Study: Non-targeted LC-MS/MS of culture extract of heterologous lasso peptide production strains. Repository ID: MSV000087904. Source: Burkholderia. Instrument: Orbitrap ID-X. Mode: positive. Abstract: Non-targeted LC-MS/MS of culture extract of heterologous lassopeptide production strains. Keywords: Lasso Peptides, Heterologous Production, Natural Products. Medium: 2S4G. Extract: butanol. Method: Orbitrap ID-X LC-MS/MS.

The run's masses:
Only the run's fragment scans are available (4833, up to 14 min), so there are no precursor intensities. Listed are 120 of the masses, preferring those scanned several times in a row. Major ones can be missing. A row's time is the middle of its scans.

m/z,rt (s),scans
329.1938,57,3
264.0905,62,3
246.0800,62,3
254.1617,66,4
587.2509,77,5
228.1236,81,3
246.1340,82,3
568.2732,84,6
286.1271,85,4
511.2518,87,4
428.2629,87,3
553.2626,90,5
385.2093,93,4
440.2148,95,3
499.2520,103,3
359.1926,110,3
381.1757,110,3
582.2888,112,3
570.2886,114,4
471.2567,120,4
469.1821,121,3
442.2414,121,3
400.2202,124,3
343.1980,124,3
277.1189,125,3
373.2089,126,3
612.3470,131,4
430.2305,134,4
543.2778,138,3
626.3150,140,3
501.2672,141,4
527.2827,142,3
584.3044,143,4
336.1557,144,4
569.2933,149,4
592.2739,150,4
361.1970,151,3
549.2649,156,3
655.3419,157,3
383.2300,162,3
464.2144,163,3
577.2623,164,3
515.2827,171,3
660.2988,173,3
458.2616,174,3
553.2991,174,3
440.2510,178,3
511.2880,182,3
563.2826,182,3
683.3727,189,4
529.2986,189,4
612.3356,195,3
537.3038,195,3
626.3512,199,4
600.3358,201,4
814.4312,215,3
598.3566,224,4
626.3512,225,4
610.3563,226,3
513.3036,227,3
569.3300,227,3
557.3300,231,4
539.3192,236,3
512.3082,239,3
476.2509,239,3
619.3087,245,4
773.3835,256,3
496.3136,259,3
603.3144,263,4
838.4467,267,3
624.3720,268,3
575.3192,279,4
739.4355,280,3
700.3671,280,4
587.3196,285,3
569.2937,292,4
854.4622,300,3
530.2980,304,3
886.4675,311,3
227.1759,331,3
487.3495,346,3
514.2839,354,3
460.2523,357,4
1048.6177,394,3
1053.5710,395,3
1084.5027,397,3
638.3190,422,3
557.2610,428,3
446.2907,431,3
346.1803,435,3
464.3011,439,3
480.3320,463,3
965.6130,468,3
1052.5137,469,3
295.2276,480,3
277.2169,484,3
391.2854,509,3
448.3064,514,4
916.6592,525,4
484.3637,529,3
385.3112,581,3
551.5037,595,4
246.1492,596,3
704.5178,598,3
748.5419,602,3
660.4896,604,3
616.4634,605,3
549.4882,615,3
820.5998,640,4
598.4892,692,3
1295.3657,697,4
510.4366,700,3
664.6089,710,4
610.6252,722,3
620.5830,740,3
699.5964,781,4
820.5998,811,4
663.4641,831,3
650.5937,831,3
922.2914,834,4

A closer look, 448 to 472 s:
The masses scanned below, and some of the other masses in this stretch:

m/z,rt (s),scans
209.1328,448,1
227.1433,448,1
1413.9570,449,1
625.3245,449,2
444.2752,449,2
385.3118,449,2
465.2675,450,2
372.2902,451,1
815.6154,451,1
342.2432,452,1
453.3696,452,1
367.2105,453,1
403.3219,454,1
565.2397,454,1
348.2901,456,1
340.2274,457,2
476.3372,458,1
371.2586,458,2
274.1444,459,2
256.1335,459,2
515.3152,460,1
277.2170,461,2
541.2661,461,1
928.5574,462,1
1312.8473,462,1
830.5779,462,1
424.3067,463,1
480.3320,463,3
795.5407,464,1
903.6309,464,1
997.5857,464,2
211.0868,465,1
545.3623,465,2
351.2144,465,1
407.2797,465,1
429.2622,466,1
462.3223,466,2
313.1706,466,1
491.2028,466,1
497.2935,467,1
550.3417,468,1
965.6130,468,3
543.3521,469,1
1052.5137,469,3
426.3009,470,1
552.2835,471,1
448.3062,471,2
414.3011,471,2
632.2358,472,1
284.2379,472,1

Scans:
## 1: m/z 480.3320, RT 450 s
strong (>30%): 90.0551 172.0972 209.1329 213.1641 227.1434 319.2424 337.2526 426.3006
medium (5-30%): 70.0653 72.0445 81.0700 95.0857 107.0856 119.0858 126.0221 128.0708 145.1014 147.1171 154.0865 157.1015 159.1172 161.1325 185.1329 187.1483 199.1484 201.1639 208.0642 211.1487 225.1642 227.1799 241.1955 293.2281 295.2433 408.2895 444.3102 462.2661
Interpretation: Putatively Ala-CA (C27H45NO6, [M+H]+): CC(NC(=O)CCC(C)C1CCC2C3C(O)CC4CC(O)CCC4(C)C3CC(O)C12C)C(=O)O Alternative with the same formula: Cholylsarcosine (CC(CCC(=O)N(C)CC(=O)O)C1CCC2C3C(O)CC4CC(O)CCC4(C)C3CC(O)C12C).
Peak assignments:
- m/z 81.0700 C6H9+
- m/z 90.0551 C3H8NO2+
- m/z 95.0857 C7H11+
- m/z 107.0856 C8H11+
- m/z 119.0858 C9H11+
- m/z 145.1014 C11H13+
- m/z 147.1171 C11H15+
- m/z 157.1015 C12H13+
- m/z 159.1172 C12H15+
- m/z 161.1325 C12H17+
- m/z 172.0972 C8H14NO3+
- m/z 185.1329 C14H17+
- m/z 187.1483 C14H19+
- m/z 199.1484 C15H19+
- m/z 209.1329 C16H17+
- m/z 211.1487 C16H19+
- m/z 213.1641 C16H21+
- m/z 225.1642 C17H21+
- m/z 227.1434 C16H19O+
- m/z 227.1799 C17H23+
- m/z 241.1955 C18H25+
- m/z 319.2424 C24H31+
- m/z 337.2526 C24H33O+
- m/z 426.3006 C27H40NO3+
- m/z 444.3102 C27H42NO4+

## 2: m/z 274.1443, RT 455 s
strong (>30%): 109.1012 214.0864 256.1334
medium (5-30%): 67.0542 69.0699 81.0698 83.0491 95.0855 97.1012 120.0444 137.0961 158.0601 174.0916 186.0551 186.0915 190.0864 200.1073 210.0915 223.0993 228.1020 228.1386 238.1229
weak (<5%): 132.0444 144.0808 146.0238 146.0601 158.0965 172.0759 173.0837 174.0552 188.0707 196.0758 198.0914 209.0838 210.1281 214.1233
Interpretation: C16H20NO3+; most likely C16H19NO3 as [M+H]+. No structure assigned.
Peak assignments:
- m/z 67.0542 C5H7+
- m/z 69.0699 C5H9+
- m/z 81.0698 C6H9+
- m/z 83.0491 C5H7O+
- m/z 95.0855 C7H11+
- m/z 97.1012 C7H13+
- m/z 109.1012 C8H13+
- m/z 120.0444 C7H6NO+
- m/z 137.0961 C9H13O+
- m/z 158.0601 C10H8NO+
- m/z 158.0965 C11H12N+
- m/z 172.0759 C11H10NO+
- m/z 174.0916 C11H12NO+
- m/z 186.0551 C11H8NO2+
- m/z 186.0915 C12H12NO+
- m/z 190.0864 C11H12NO2+
- m/z 200.1073 C13H14NO+
- m/z 210.0915 C14H12NO+
- m/z 214.0864 C13H12NO2+
- m/z 228.1020 C14H14NO2+
- m/z 228.1386 C15H18NO+
- m/z 238.1229 C16H16NO+
- m/z 256.1334 C16H18NO2+

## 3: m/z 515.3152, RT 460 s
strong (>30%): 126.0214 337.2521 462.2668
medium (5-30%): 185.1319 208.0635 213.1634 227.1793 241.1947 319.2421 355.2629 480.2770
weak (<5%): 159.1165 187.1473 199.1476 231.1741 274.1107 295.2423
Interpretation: Tentative composition C26H47N2O6S+. Likely class: Steroids and steroid derivatives.
Peak assignments:
- m/z 126.0214 C2H8NO3S+
- m/z 159.1165 C12H15+
- m/z 185.1319 C14H17+
- m/z 187.1473 C14H19+
- m/z 199.1476 C15H19+
- m/z 208.0635 C7H14NO4S+
- m/z 213.1634 C16H21+
- m/z 227.1793 C17H23+
- m/z 241.1947 C18H25+
- m/z 274.1107 C12H20NO4S+
- m/z 355.2629 C24H35O2+
- m/z 462.2668 C26H40NO4S+
- m/z 480.2770 C26H42NO5S+

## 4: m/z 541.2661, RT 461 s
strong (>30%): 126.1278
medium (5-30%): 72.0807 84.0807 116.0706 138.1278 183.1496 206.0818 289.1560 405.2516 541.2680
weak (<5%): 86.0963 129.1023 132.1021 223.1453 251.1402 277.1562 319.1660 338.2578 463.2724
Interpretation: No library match. No confident formula. By mass alone: 138.1278 C9H16N+, 126.1278 C8H16N+, 116.0706 C5H10NO2+, 84.0807 C5H10N+, 72.0807 C4H10N+. Often a marker: 84.0807 (lysine or pipecolate immonium); isomers are possible.

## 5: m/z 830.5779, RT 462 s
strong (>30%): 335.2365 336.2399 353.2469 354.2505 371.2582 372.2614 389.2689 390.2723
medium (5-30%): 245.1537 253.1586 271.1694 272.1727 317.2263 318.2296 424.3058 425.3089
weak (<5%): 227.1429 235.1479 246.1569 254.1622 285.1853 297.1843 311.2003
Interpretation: Ion formula C48H80NO10+; adduct and structure open. This ion alone may not settle the call.
Peak assignments:
- m/z 245.1537 C16H21O2+
- m/z 253.1586 C18H21O+
- m/z 271.1694 C18H23O2+
- m/z 297.1843 C20H25O2+
- m/z 317.2263 C24H29+
- m/z 335.2365 C24H31O+
- m/z 353.2469 C24H33O2+
- m/z 371.2582 C24H35O3+
- m/z 389.2689 C24H37O4+
- m/z 424.3058 C24H42NO5+
- m/z 425.3089 C31H39N+•

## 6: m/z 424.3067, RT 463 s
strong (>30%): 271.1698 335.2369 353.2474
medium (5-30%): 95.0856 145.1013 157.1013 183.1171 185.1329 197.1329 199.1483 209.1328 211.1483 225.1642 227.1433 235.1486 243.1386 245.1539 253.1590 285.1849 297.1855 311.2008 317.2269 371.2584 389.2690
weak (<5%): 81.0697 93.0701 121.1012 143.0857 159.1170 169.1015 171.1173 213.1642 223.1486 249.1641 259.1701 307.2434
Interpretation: Likely 7-Ketodeoxycholic acid, CC(CCC(=O)O)C1CCC2C3C(=O)CC4CC(O)CCC4(C)C3CC(O)C12C or a close isomer (C24H38O5, [M+NH4]+).
Possible structures for C24H38O5 [M+NH4]+ (probability):
- 0.44 7-Ketodeoxycholic acid, CC(CCC(=O)O)C1CCC2C3C(=O)CC4CC(O)CCC4(C)C3CC(O)C12C
- 0.56 other
Peak assignments:
- m/z 93.0701 C7H9+
- m/z 95.0856 C7H11+
- m/z 121.1012 C9H13+
- m/z 143.0857 C11H11+
- m/z 145.1013 C11H13+
- m/z 157.1013 C12H13+
- m/z 159.1170 C12H15+
- m/z 183.1171 C14H15+
- m/z 185.1329 C14H17+
- m/z 197.1329 C15H17+
- m/z 199.1483 C15H19+
- m/z 209.1328 C16H17+
- m/z 211.1483 C16H19+
- m/z 223.1486 C17H19+
- m/z 225.1642 C17H21+
- m/z 227.1433 C16H19O+
- m/z 311.2008 C21H27O2+
- m/z 335.2369 C24H31O+
- m/z 353.2474 C24H33O2+
- m/z 371.2584 C24H35O3+
- m/z 389.2690 C24H37O4+

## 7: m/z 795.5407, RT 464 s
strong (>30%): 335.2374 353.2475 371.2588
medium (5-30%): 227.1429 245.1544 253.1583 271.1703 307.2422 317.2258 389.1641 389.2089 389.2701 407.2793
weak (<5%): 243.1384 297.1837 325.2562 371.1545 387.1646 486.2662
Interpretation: Tentative composition C48H75O9+. This ion alone may not settle the call.
Peak assignments:
- m/z 227.1429 C16H19O+
- m/z 243.1384 C16H19O2+
- m/z 245.1544 C16H21O2+
- m/z 253.1583 C18H21O+
- m/z 271.1703 C18H23O2+
- m/z 307.2422 C23H31+
- m/z 317.2258 C24H29+
- m/z 335.2374 C24H31O+
- m/z 353.2475 C24H33O2+
- m/z 371.2588 C24H35O3+
- m/z 389.2701 C24H37O4+
- m/z 407.2793 C24H39O5+

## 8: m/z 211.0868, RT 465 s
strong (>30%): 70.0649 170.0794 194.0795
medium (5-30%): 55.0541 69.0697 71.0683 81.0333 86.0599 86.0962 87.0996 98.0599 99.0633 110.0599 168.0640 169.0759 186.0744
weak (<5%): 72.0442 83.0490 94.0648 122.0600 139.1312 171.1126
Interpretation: Ion formula C13H11N2O+; adduct and structure open. Some main peaks are unassigned, so the spectrum may be mixed.

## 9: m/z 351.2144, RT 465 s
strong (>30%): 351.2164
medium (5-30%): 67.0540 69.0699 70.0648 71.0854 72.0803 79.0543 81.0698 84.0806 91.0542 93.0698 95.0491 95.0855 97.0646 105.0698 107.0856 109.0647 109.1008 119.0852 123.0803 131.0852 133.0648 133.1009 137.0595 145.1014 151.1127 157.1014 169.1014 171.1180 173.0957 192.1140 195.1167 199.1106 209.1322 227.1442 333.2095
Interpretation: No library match. No confident formula. By mass alone: 169.1014 C13H13+, 157.1014 C12H13+, 145.1014 C11H13+, 133.1009 C10H13+, 131.0852 C10H11+, 123.0803 C8H11O+, 119.0852 C9H11+, 109.1008 C8H13+, 109.0647 C7H9O+, 107.0856 C8H11+, 105.0698 C8H9+, 97.0646 C6H9O+, 95.0855 C7H11+, 95.0491 C6H7O+, 93.0698 C7H9+, 91.0542 C7H7+, 84.0806 C5H10N+, 81.0698 C6H9+, 79.0543 C6H7+, 72.0803 C4H10N+, 71.0854 C5H11+, 70.0648 C4H8N+, 69.0699 C5H9+, 67.0540 C5H7+. Often a marker: 91.0542 (benzyl or tropylium), 84.0806 (lysine or pipecolate immonium), 70.0648 (proline immonium); isomers are possible.

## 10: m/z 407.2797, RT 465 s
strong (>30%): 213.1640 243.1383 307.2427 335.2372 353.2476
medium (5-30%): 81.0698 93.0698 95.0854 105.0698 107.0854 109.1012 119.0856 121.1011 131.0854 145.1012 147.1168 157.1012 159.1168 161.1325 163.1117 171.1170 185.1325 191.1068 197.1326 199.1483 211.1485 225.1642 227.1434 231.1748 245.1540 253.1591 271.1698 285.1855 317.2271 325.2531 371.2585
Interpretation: Comes out with scan 6, and together they fit one molecule, C24H38O5, as [M+NH4]+ there and [M+H]+ here. Going by this scan only: Putatively 3-alpha-7-beta-12-keto (C24H38O5, [M+H]+): CC(CCC(=O)O)C1CCC2C3C(O)CC4CC(O)CCC4(C)C3CC(=O)C12C. Class: Lipids and lipid-like molecules > Steroids and steroid derivatives.
Peak assignments:
- m/z 81.0698 C6H9+
- m/z 93.0698 C7H9+
- m/z 95.0854 C7H11+
- m/z 105.0698 C8H9+
- m/z 107.0854 C8H11+
- m/z 109.1012 C8H13+
- m/z 119.0856 C9H11+
- m/z 121.1011 C9H13+
- m/z 131.0854 C10H11+
- m/z 145.1012 C11H13+
- m/z 147.1168 C11H15+
- m/z 157.1012 C12H13+
- m/z 159.1168 C12H15+
- m/z 161.1325 C12H17+
- m/z 163.1117 C11H15O+
- m/z 171.1170 C13H15+
- m/z 185.1325 C14H17+
- m/z 191.1068 C12H15O2+
- m/z 197.1326 C15H17+
- m/z 199.1483 C15H19+
- m/z 211.1485 C16H19+
- m/z 213.1640 C16H21+
- m/z 231.1748 C16H23O+
- m/z 245.1540 C16H21O2+
- m/z 307.2427 C23H31+
- m/z 317.2271 C24H29+
- m/z 325.2531 C23H33O+
- m/z 335.2372 C24H31O+
- m/z 353.2476 C24H33O2+
- m/z 371.2585 C24H35O3+

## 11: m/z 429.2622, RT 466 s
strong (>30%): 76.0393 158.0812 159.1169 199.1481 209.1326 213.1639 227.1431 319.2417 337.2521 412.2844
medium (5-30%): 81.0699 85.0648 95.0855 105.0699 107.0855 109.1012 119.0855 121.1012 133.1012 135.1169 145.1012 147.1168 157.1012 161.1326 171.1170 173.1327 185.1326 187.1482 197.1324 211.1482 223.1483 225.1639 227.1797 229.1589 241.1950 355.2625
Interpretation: Appears at about the same time as scan 6, and the two masses fit one molecule, C24H38O5, as [M+NH4]+ there and [M+Na]+ here. From this scan alone: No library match. No confident formula. Mass differences fit C2H2O3 to 355.2625. By mass alone: 173.1327 C13H17+, 171.1170 C13H15+, 161.1326 C12H17+, 159.1169 C12H15+, 158.0812 C7H12NO3+, 157.1012 C12H13+, 147.1168 C11H15+, 145.1012 C11H13+, 135.1169 C10H15+, 133.1012 C10H13+, 121.1012 C9H13+, 119.0855 C9H11+, 109.1012 C8H13+, 107.0855 C8H11+, 105.0699 C8H9+, 95.0855 C7H11+, 85.0648 C5H9O+, 81.0699 C6H9+, 76.0393 C2H6NO2+.

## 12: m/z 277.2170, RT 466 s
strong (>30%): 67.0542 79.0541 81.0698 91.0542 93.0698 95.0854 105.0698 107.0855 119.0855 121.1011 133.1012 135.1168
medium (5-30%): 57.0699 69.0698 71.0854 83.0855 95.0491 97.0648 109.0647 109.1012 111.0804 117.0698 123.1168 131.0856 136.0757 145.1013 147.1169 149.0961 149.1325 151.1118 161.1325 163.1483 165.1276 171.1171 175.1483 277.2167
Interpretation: Ion formula C18H29O2+; adduct and structure open.
Peak assignments:
- m/z 57.0699 C4H9+
- m/z 67.0542 C5H7+
- m/z 69.0698 C5H9+
- m/z 71.0854 C5H11+
- m/z 79.0541 C6H7+
- m/z 81.0698 C6H9+
- m/z 83.0855 C6H11+
- m/z 91.0542 C7H7+
- m/z 93.0698 C7H9+
- m/z 95.0491 C6H7O+
- m/z 95.0854 C7H11+
- m/z 97.0648 C6H9O+
- m/z 105.0698 C8H9+
- m/z 107.0855 C8H11+
- m/z 109.0647 C7H9O+
- m/z 109.1012 C8H13+
- m/z 111.0804 C7H11O+
- m/z 117.0698 C9H9+
- m/z 119.0855 C9H11+
- m/z 121.1011 C9H13+
- m/z 123.1168 C9H15+
- m/z 131.0856 C10H11+
- m/z 133.1012 C10H13+
- m/z 135.1168 C10H15+
- m/z 145.1013 C11H13+
- m/z 147.1169 C11H15+
- m/z 149.0961 C10H13O+
- m/z 149.1325 C11H17+
- m/z 151.1118 C10H15O+
- m/z 161.1325 C12H17+
- m/z 163.1483 C12H19+
- m/z 165.1276 C11H17O+
- m/z 175.1483 C13H19+
- m/z 277.2167 precursor

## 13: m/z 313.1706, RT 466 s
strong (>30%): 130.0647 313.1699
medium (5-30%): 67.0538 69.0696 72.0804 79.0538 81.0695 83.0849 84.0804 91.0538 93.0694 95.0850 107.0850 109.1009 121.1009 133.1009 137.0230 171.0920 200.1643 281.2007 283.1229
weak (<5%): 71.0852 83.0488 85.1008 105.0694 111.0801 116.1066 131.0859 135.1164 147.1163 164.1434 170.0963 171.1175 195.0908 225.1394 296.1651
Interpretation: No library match. Formula candidates: C22H21N2+ 0.63. Under C22H21N2+: fragments: 283.1229 C20H15N2+, 225.1394 C15H17N2+, 195.0908 C13H11N2+, 171.1175 C13H15+, 171.0920 C11H11N2+, 170.0963 C12H12N+, 147.1163 C11H15+, 135.1164 C10H15+, 133.1009 C10H13+, 131.0859 C10H11+, 130.0647 C9H8N+, 121.1009 C9H13+, 109.1009 C8H13+, 107.0850 C8H11+, 105.0694 C8H9+, 95.0850 C7H11+, 93.0694 C7H9+, 91.0538 C7H7+, 85.1008 C6H13+, 84.0804 C5H10N+, 83.0849 C6H11+, 81.0695 C6H9+, 79.0538 C6H7+, 72.0804 C4H10N+, 71.0852 C5H11+, 69.0696 C5H9+, 67.0538 C5H7+.

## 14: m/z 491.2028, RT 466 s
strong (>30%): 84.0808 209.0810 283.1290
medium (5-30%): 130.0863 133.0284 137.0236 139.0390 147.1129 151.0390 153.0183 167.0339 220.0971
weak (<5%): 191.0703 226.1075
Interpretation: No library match. Formula candidates: C24H31N2O9+ 0.47. By mass alone: 147.1129 C6H15N2O2+, 139.0390 C7H7O3+, 130.0863 C6H12NO2+, 84.0808 C5H10N+. Often a marker: 84.0808 (lysine or pipecolate immonium); isomers are possible.

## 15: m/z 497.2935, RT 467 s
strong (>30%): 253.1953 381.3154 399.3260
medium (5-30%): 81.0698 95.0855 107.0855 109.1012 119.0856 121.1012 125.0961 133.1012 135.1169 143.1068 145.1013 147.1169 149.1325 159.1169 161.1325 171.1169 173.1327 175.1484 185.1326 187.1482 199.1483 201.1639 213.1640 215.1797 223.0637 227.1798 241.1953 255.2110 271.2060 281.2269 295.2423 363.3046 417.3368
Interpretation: Ion formula C27H45O6S+; adduct and structure open. Likely class: Steroids and steroid derivatives.
Peak assignments:
- m/z 81.0698 C6H9+
- m/z 95.0855 C7H11+
- m/z 107.0855 C8H11+
- m/z 109.1012 C8H13+
- m/z 119.0856 C9H11+
- m/z 121.1012 C9H13+
- m/z 125.0961 C8H13O+
- m/z 133.1012 C10H13+
- m/z 135.1169 C10H15+
- m/z 143.1068 C8H15O2+
- m/z 145.1013 C11H13+
- m/z 147.1169 C11H15+
- m/z 149.1325 C11H17+
- m/z 159.1169 C12H15+
- m/z 161.1325 C12H17+
- m/z 171.1169 C13H15+
- m/z 173.1327 C13H17+
- m/z 175.1484 C13H19+
- m/z 185.1326 C14H17+
- m/z 187.1482 C14H19+
- m/z 199.1483 C15H19+
- m/z 201.1639 C15H21+
- m/z 213.1640 C16H21+
- m/z 215.1797 C16H23+
- m/z 223.0637 C8H15O5S+
- m/z 227.1798 C17H23+
- m/z 241.1953 C18H25+
- m/z 253.1953 C19H25+
- m/z 255.2110 C19H27+
- m/z 271.2060 C19H27O+
- m/z 281.2269 C21H29+
- m/z 295.2423 C22H31+
- m/z 399.3260 C27H43O2+
- m/z 417.3368 C27H45O3+

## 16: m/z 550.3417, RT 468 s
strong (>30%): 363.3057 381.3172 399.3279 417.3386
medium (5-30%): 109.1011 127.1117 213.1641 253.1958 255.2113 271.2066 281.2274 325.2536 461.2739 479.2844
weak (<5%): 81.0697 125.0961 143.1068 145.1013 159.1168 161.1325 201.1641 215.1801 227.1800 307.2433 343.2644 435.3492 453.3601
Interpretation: C27H52NO8S+; most likely C27H48O8S as [M+NH4]+. No structure assigned. Likely class: Steroids and steroid derivatives.
Possible structures for C27H48O8S [M+NH4]+ (probability):
- 0.07 5b-Cyprinol sulfate, CC(CCCC(CO)COS(=O)(=O)O)C1CCC2C3C(O)CC4CC(O)CCC4(C)C3CC(O)C12C
- 0.04 CC(CCCC(C)(O)COS(=O)(=O)O)C1CCC2C3C(O)CC4CC(O)CCC4(C)C3CC(O)C12C
- 0.03 CC(CO)C(CCC(C)C1CCC2C3C(O)CC4CC(O)CCC4(C)C3CC(O)C12C)OS(=O)(=O)O (in silico)
- 0.86 other
Peak assignments:
- m/z 109.1011 C8H13+
- m/z 127.1117 C8H15O+
- m/z 143.1068 C8H15O2+
- m/z 145.1013 C11H13+
- m/z 159.1168 C12H15+
- m/z 213.1641 C16H21+
- m/z 227.1800 C17H23+
- m/z 253.1958 C19H25+
- m/z 255.2113 C19H27+
- m/z 271.2066 C19H27O+
- m/z 281.2274 C21H29+
- m/z 381.3172 C24H45OS+
- m/z 399.3279 C24H47O2S+
- m/z 417.3386 C24H49O3S+
- m/z 461.2739 C27H41O4S+
- m/z 479.2844 C27H43O5S+

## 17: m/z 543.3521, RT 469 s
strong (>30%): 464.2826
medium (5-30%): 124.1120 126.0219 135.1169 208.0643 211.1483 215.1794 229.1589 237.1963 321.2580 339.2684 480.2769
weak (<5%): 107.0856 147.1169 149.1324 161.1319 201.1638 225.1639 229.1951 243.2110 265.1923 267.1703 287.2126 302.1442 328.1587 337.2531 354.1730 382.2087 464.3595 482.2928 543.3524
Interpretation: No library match. No confident formula. By mass alone: 135.1169 C10H15+, 124.1120 C8H14N+.

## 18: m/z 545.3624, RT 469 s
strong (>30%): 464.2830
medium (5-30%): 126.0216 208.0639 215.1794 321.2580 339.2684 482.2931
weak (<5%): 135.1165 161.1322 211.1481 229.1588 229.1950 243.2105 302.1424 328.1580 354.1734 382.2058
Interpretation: C28H53N2O6S+; most likely C28H49NO6S as [M+NH4]+. No structure assigned. Likely class: Steroids and steroid derivatives.
Possible structures for C28H49NO6S [M+NH4]+ (probability):
- 0.07 CCOC1CCC2(C)C(C1)CC(O)C1C2CCC2(C)C(C(C)CCC(=O)NCCS(=O)(=O)O)CCC12
- 0.06 CCOC1CC2CC(O)CCC2(C)C2CCC3(C)C(C(C)CCC(=O)NCCS(=O)(=O)O)CCC3C12
- 0.05 CCOS(=O)(=O)CCNC(=O)CCC(C)C1CCC2C3C(O)CC4CC(O)CCC4(C)C3CCC12C
- 0.03 COC1CCC2(C)C(C1)CC(OC)C1C2CCC2(C)C(C(C)CCC(=O)NCCS(=O)(=O)O)CCC12
- 0.79 other
Peak assignments:
- m/z 126.0216 C2H8NO3S+
- m/z 208.0639 C7H14NO4S+
- m/z 215.1794 C16H23+
- m/z 229.1588 C16H21O+
- m/z 321.2580 C16H37N2O2S+
- m/z 464.2830 C26H42NO4S+
- m/z 482.2931 C26H44NO5S+

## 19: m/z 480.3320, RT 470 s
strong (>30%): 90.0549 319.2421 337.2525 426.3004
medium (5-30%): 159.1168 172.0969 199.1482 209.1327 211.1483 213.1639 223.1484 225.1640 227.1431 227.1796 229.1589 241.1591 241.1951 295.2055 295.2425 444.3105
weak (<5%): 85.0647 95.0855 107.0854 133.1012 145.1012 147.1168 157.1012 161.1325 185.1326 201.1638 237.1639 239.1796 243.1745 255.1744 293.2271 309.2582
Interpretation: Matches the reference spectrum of Ala-CA. Formula C27H45NO6, ion [M+H]+, structure CC(NC(=O)CCC(C)C1CCC2C3C(O)CC4CC(O)CCC4(C)C3CC(O)C12C)C(=O)O. No standard was run, so an isomer is possible.
Peak assignments:
- m/z 85.0647 C5H9O+
- m/z 90.0549 C3H8NO2+
- m/z 95.0855 C7H11+
- m/z 107.0854 C8H11+
- m/z 133.1012 C10H13+
- m/z 145.1012 C11H13+
- m/z 147.1168 C11H15+
- m/z 157.1012 C12H13+
- m/z 159.1168 C12H15+
- m/z 161.1325 C12H17+
- m/z 172.0969 C8H14NO3+
- m/z 185.1326 C14H17+
- m/z 199.1482 C15H19+
- m/z 201.1638 C15H21+
- m/z 209.1327 C16H17+
- m/z 211.1483 C16H19+
- m/z 213.1639 C16H21+
- m/z 223.1484 C17H19+
- m/z 225.1640 C17H21+
- m/z 227.1431 C16H19O+
- m/z 227.1796 C17H23+
- m/z 229.1589 C16H21O+
- m/z 237.1639 C18H21+
- m/z 239.1796 C18H23+
- m/z 241.1591 C17H21O+
- m/z 241.1951 C18H25+
- m/z 243.1745 C17H23O+
- m/z 255.1744 C18H23O+
- m/z 319.2421 C24H31+
- m/z 337.2525 C24H33O+
- m/z 426.3004 C27H40NO3+
- m/z 444.3105 C27H42NO4+

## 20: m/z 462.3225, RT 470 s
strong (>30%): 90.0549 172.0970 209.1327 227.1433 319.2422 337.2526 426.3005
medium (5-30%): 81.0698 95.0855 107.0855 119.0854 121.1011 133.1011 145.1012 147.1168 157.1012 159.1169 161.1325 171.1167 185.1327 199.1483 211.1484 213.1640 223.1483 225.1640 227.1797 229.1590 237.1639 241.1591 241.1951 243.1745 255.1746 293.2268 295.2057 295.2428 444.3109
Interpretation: This mass peaks at the same time as that of scan 1, and the two masses fit one molecule, C27H45NO6, as [M+H]+ there and [M+H-H2O]+ here. So this ion is probably C27H44NO5+.
Peak assignments:
- m/z 81.0698 C6H9+
- m/z 90.0549 C3H8NO2+
- m/z 95.0855 C7H11+
- m/z 107.0855 C8H11+
- m/z 119.0854 C9H11+
- m/z 121.1011 C9H13+
- m/z 133.1011 C10H13+
- m/z 145.1012 C11H13+
- m/z 147.1168 C11H15+
- m/z 157.1012 C12H13+
- m/z 159.1169 C12H15+
- m/z 161.1325 C12H17+
- m/z 171.1167 C13H15+
- m/z 172.0970 C8H14NO3+
- m/z 185.1327 C14H17+
- m/z 199.1483 C15H19+
- m/z 209.1327 C16H17+
- m/z 211.1484 C16H19+
- m/z 213.1640 C16H21+
- m/z 223.1483 C17H19+
- m/z 225.1640 C17H21+
- m/z 227.1433 C16H19O+
- m/z 227.1797 C17H23+
- m/z 229.1590 C16H21O+
- m/z 237.1639 C18H21+
- m/z 241.1591 C17H21O+
- m/z 241.1951 C18H25+
- m/z 243.1745 C17H23O+
- m/z 255.1746 C18H23O+
- m/z 295.2428 C22H31+
- m/z 319.2422 C24H31+
- m/z 337.2526 C24H33O+
- m/z 426.3005 C27H40NO3+
- m/z 444.3109 C27H42NO4+

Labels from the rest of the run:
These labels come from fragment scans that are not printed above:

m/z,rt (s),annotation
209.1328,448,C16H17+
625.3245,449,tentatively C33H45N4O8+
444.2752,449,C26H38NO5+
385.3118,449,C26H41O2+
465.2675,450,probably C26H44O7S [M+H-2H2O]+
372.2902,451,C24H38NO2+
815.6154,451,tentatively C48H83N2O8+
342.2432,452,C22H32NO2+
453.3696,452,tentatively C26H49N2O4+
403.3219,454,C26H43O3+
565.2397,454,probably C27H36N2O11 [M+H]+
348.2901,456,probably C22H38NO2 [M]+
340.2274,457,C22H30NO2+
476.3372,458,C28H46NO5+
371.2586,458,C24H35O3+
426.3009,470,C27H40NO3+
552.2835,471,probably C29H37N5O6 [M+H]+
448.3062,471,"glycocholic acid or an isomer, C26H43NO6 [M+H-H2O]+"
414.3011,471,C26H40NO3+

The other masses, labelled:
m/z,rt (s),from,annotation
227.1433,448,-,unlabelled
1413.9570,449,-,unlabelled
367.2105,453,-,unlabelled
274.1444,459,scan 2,probably C16H19NO3 [M+H]+
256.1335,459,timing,probably [M+H-H2O]+ of the molecule that gives 274.1444 (C16H19NO3)
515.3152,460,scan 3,tentatively C26H47N2O6S+
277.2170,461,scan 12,C18H29O2+
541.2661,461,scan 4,unlabelled
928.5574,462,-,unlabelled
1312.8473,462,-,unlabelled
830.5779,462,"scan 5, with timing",probably [2M+NH4]+ of the molecule that gives 407.2797 (putatively 3-alpha-7-beta-12-keto)
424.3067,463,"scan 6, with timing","likely 7-Ketodeoxycholic acid or an isomer, C24H38O5 [M+NH4]+, though it may just be [M+NH4]+ of the molecule that gives 407.2797 (putatively 3-alpha-7-beta-12-keto)"
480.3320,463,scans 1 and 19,"putatively Ala-CA or an isomer, C27H45NO6 [M+H]+"
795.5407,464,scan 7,tentatively C48H75O9+
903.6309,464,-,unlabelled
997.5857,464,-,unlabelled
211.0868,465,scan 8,probably C13H11N2O+ (the spectrum may be mixed)
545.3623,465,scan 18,probably C28H49NO6S [M+NH4]+
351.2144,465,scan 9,unlabelled
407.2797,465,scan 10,"putatively 3-alpha-7-beta-12-keto, C24H38O5 [M+H]+"
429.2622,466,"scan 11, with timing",probably [M+Na]+ of the molecule that gives 407.2797 (putatively 3-alpha-7-beta-12-keto)
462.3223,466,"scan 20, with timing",probably [M+H-H2O]+ of the molecule that gives 480.3320 (putatively Ala-CA or an isomer)
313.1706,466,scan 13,unlabelled
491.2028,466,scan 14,unlabelled
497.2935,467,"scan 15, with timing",probably [M+H-2H2O]+ of the molecule that gives 550.3417 (C27H48O8S)
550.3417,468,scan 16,probably C27H48O8S [M+NH4]+
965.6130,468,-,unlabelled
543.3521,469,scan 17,unlabelled
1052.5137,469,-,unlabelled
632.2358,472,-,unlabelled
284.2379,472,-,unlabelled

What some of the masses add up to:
- At 459 s, 2 masses probably come from one molecule, C16H19NO3: 274.1444 [M+H]+ and 256.1335 [M+H-H2O]+.
- At 463 s, 2 masses probably come from one molecule, putatively Ala-CA or an isomer (C27H45NO6): 480.3320 [M+H]+ and 462.3223 [M+H-H2O]+.
- At 465 s, 3 masses probably come from one molecule, putatively 3-alpha-7-beta-12-keto (C24H38O5): 407.2797 [M+H]+, 429.2622 [M+Na]+ and 830.5779 [2M+NH4]+.
- At 468 s, 2 masses probably come from one molecule, C27H48O8S: 550.3417 [M+NH4]+ and 497.2935 [M+H-2H2O]+.